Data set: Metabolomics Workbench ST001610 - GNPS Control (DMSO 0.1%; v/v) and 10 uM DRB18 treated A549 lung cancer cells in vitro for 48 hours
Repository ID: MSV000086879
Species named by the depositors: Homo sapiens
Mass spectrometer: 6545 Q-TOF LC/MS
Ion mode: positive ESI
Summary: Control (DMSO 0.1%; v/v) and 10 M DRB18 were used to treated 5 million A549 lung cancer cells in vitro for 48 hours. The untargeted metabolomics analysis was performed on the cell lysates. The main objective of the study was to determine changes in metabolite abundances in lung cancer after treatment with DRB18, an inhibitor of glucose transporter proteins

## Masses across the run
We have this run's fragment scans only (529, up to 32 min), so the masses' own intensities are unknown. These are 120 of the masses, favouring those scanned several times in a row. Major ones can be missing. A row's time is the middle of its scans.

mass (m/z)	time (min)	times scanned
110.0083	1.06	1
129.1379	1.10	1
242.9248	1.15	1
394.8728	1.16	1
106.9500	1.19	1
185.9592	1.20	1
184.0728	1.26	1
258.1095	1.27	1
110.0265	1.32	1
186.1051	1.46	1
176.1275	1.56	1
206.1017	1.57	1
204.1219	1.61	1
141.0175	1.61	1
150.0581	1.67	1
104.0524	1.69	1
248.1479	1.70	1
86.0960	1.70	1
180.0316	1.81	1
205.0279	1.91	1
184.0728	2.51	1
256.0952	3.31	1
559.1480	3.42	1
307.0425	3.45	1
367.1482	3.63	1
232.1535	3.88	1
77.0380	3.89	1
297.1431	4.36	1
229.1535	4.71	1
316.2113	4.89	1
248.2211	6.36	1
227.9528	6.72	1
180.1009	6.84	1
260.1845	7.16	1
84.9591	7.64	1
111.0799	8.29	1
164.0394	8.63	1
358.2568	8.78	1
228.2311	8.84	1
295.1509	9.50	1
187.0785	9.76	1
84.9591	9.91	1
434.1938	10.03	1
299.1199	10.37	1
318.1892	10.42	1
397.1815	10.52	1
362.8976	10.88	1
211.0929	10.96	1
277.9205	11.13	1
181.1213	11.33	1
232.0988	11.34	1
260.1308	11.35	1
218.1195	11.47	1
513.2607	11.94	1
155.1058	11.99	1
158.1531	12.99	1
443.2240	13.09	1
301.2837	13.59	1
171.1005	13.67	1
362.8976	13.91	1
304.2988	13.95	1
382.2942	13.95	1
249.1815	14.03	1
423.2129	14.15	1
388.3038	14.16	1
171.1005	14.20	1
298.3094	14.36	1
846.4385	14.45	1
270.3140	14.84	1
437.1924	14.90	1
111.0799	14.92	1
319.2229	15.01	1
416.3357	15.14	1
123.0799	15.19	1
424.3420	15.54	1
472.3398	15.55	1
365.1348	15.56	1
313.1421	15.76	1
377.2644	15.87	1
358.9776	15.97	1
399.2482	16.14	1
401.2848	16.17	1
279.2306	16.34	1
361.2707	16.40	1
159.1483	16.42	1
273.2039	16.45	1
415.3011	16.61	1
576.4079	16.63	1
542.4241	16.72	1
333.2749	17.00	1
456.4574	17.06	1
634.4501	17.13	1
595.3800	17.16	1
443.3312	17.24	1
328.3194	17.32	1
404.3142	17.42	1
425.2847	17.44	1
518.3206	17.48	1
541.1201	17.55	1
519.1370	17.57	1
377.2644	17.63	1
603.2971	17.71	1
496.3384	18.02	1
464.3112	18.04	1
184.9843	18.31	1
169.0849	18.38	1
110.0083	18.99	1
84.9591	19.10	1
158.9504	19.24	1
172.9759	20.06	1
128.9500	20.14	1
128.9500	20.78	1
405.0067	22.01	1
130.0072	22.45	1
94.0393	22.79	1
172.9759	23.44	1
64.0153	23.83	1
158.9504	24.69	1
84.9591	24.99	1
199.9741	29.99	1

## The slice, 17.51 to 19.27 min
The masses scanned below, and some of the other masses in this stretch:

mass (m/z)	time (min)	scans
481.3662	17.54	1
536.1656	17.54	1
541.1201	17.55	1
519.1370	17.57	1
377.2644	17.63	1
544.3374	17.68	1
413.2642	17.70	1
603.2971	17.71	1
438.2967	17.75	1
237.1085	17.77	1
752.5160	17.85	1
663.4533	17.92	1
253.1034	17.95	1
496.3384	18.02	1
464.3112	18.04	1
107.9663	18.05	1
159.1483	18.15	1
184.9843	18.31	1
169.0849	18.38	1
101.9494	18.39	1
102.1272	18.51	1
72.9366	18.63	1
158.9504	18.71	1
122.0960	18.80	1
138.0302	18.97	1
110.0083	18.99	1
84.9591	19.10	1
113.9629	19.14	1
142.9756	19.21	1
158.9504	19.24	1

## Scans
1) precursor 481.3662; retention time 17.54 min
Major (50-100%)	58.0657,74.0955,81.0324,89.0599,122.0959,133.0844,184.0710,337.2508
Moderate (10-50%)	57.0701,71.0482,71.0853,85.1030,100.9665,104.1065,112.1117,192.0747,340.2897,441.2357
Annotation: Small ions: 122.0959 C8H12N+, 112.1117 C7H14N+, 104.1065 C5H14NO+, 89.0599 C4H9O2+, 74.0955 C4H12N+, 71.0853 C5H11+, 58.0657 C3H8N+, 57.0701 C4H9+.

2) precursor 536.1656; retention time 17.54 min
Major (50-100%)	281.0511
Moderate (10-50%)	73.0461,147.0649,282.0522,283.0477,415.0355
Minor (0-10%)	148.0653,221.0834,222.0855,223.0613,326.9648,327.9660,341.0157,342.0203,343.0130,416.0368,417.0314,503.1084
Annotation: Reads as siloxane background ion. Estimated probability 0.95.

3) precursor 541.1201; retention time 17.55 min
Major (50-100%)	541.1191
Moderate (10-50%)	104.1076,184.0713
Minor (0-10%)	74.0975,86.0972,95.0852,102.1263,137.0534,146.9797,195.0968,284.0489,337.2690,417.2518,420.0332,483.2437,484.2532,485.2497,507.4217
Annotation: Small ions: 104.1076 C5H14NO+, 102.1263 C6H16N+, 95.0852 C7H11+, 86.0972 C5H12N+, 74.0975 C4H12N+.

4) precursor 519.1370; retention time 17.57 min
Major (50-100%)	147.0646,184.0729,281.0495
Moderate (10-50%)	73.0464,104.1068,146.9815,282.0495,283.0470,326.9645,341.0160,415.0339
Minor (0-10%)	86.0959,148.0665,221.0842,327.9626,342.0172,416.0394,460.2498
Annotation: Small ions: 104.1068 C5H14NO+, 86.0959 C5H12N+.

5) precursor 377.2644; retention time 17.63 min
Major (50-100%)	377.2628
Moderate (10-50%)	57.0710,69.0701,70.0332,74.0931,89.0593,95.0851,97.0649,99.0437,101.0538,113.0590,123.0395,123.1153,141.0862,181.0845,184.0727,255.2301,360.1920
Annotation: Small ions: 95.0851 C7H11+, 89.0593 C4H9O2+, 69.0701 C5H9+, 57.0710 C4H9+.

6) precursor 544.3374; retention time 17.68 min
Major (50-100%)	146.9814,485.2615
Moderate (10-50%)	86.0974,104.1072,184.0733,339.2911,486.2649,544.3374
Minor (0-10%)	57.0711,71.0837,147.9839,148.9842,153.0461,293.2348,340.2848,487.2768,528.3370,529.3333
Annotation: Ion C26H52NNaO7P+, likely [M+Na]+ of C26H52NO7P; structure open. Estimated probability 0.90. Class: Glycerophospholipids.
Fragment ions: 544.3374 = C26H52NNaO7P+ (precursor); 487.2768 = C23H45NaO7P+; 485.2615 = C23H43NaO7P+; 340.2848 = C20H38NO3+; 146.9814 = C2H5NaO4P+; 104.1072 = C5H14NO+; 86.0974 = C5H12N+

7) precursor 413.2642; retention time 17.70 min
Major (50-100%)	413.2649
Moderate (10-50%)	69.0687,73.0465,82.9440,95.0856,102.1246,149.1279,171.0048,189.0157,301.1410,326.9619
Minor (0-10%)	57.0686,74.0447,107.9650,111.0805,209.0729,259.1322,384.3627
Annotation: Best ion formula, uncertain: C24H38NaO4+.

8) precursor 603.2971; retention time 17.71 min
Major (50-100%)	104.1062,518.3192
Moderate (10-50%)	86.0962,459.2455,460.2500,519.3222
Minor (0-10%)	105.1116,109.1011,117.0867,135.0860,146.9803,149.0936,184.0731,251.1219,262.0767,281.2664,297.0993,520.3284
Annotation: Small ions: 104.1062 C5H14NO+, 86.0962 C5H12N+.

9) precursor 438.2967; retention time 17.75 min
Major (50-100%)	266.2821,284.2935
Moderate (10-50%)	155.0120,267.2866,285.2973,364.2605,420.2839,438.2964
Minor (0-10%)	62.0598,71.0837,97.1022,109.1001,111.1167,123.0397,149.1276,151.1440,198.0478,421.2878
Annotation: A weak lead: LPE O-16:1, C21H44NO6P, [M+H]+. Estimated probability 0.57.
Fragment ions: 438.2964 = C21H45NO6P+ (precursor); 420.2839 = C21H43NO5P+; 364.2605 = C18H39NO4P+; 284.2935 = C18H38NO+; 266.2821 = C18H36N+; 111.1167 = C8H15+; 109.1001 = C8H13+; 97.1022 = C7H13+; 62.0598 = C2H8NO+

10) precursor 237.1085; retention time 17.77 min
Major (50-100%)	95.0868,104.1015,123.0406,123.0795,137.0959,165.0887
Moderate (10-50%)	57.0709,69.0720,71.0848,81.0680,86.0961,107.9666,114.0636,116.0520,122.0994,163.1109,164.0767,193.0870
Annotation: Small ions: 71.0848 C5H11+, 57.0709 C4H9+.

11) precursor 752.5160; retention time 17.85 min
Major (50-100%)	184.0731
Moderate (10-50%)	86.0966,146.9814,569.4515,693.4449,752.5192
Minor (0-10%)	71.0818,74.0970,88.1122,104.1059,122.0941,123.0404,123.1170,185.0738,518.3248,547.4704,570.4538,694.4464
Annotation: Composition C40H76NNaO8P+; not identified further. Estimated probability 0.98. Class: Glycerophospholipids.
Fragment ions: 752.5192 = C40H76NNaO8P+ (precursor); 693.4449 = C37H67NaO8P+; 146.9814 = C2H5NaO4P+; 104.1059 = C5H14NO+; 86.0966 = C5H12N+; 74.0970 = C4H12N+

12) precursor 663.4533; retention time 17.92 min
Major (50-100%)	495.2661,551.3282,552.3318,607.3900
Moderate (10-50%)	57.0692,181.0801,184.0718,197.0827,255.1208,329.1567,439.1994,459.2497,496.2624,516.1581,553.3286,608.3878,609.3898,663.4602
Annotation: Precursor loses C4H8 to 607.3900. Small ions: 57.0692 C4H9+.

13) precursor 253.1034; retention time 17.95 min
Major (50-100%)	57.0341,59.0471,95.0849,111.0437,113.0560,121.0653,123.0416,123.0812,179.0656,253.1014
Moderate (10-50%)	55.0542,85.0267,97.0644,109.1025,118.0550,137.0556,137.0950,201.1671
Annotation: Small ions: 123.0812 C8H11O+, 57.0341 C3H5O+, 55.0542 C4H7+.

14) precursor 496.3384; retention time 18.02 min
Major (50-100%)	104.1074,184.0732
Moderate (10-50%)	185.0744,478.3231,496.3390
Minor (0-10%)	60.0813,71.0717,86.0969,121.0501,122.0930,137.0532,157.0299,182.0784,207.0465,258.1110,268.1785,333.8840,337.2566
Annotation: Fragments are those of a lysophosphatidylcholine. Mass fits LPC 16:0, C24H50NO7P, as [M+H]+. Branching and the place of the chain on the backbone are not determined.
Fragment ions: 496.3390 = C24H51NO7P+ (precursor); 184.0732 = C5H15NO4P+; 104.1074 = C5H14NO+; 60.0813 = C3H10N+

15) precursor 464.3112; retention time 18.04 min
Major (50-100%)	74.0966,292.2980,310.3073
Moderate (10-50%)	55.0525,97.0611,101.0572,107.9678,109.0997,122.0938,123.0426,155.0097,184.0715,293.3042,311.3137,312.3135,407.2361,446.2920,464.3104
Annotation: Small ions: 74.0966 C4H12N+.

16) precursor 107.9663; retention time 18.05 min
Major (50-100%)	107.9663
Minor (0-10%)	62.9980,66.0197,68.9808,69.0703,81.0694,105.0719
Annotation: No annotation.

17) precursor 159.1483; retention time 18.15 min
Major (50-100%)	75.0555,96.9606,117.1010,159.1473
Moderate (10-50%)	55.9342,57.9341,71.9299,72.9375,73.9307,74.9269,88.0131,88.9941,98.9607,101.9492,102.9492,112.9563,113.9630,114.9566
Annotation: Precursor loses C3H6 to 117.1010. Small ions: 117.1010 C5H13N2O+, 75.0555 C2H7N2O+.

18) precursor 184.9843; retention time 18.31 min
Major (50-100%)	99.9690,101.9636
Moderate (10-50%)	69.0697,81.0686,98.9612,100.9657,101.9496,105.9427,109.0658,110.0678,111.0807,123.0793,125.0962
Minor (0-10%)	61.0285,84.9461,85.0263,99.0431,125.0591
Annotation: Small ions: 61.0285 C2H5O2+.

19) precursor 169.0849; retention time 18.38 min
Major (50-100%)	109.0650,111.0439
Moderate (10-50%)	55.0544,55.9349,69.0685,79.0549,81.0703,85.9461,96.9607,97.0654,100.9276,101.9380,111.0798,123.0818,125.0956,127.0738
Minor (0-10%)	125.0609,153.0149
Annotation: Ion C9H13O3+, likely [M+H]+ of C9H12O3; structure open. Estimated probability 0.75.
Fragment ions: 125.0956 = C8H13O+; 111.0798 = C7H11O+; 111.0439 = C6H7O2+; 109.0650 = C7H9O+; 97.0654 = C6H9O+; 81.0703 = C6H9+; 79.0549 = C6H7+; 69.0685 = C5H9+; 55.0544 = C4H7+

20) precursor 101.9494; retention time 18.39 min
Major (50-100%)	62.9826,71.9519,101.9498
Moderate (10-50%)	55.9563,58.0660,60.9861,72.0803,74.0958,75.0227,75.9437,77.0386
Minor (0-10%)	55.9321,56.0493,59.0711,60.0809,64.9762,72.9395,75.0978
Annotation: Reads as inorganic or metal-containing ion. Estimated probability 0.80.

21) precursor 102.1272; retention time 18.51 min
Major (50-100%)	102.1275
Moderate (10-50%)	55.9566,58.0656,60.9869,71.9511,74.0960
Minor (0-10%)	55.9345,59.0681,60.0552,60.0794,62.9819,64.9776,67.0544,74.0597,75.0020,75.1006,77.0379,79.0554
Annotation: Ion C6H16N+, likely [M+H]+ of C6H15N; structure open.

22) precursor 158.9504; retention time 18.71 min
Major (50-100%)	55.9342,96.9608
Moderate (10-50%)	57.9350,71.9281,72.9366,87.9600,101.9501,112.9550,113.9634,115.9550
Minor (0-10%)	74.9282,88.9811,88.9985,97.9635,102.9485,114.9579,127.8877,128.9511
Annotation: Reads as inorganic or metal-containing ion. Estimated probability 0.80.

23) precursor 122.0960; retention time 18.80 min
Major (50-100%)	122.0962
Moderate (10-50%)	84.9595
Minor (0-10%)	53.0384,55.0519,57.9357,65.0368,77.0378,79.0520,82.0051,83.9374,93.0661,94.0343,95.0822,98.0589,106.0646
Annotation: Best ion formula, uncertain: C8H12N+.

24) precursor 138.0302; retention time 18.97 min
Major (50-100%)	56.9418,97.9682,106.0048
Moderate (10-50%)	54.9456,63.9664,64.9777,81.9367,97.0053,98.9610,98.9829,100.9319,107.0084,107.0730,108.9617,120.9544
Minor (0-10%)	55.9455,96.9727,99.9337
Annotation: Reads as inorganic or metal-containing ion. Estimated probability 0.80.

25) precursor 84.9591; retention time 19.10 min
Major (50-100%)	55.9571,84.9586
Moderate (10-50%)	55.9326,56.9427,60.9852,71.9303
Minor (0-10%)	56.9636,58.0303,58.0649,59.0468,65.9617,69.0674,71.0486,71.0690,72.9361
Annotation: Reads as inorganic or metal-containing ion. Estimated probability 0.80.

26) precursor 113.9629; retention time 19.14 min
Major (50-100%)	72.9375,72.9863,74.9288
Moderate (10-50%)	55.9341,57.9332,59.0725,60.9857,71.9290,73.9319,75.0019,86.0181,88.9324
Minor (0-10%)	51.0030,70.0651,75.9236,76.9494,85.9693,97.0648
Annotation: Reads as inorganic or metal-containing ion. Estimated probability 0.80.

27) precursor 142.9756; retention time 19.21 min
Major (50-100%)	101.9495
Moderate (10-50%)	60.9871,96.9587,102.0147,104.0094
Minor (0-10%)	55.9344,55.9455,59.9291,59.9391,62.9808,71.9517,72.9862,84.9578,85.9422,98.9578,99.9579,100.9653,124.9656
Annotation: Reads as inorganic or metal-containing ion. Estimated probability 0.80.

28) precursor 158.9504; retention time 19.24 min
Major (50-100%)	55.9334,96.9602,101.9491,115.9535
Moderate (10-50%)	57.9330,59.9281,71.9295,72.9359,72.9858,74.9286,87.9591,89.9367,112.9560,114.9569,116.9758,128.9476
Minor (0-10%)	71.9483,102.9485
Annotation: Reads as inorganic or metal-containing ion. Estimated probability 0.80.

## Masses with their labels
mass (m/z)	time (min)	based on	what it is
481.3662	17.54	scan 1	unassigned
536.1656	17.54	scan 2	probably a siloxane background ion
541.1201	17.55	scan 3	unassigned
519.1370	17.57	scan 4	unassigned
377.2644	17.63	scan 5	unassigned
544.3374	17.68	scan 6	probably C26H52NO7P [M+Na]+
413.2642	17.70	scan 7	tentatively C24H38NaO4+
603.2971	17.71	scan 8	unassigned
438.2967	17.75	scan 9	tentatively LPE O-16:1, C21H44NO6P [M+H]+
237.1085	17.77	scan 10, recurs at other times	unassigned (perhaps background, or a peak's tail)
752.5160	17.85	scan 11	C40H76NNaO8P+
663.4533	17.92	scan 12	unassigned
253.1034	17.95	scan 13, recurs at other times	unassigned (perhaps background, or a peak's tail)
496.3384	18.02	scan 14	LPC 16:0, C24H50NO7P [M+H]+
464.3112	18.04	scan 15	unassigned
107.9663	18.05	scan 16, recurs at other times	unassigned (perhaps background, or a peak's tail)
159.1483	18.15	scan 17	unassigned
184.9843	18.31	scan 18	unassigned
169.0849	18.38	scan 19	probably C9H12O3 [M+H]+
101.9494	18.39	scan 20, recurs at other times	probably an inorganic or metal-containing ion (perhaps background, or a peak's tail)
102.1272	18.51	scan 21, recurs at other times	probably C6H15N [M+H]+ (perhaps background, or a peak's tail)
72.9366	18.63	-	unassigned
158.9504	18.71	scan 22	probably an inorganic or metal-containing ion
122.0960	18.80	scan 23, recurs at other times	tentatively C8H12N+ (perhaps background, or a peak's tail)
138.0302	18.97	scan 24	probably an inorganic or metal-containing ion
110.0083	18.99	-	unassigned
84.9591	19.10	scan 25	probably an inorganic or metal-containing ion
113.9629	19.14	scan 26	probably an inorganic or metal-containing ion
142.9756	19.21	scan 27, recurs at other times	probably an inorganic or metal-containing ion (perhaps background, or a peak's tail)
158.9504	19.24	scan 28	probably an inorganic or metal-containing ion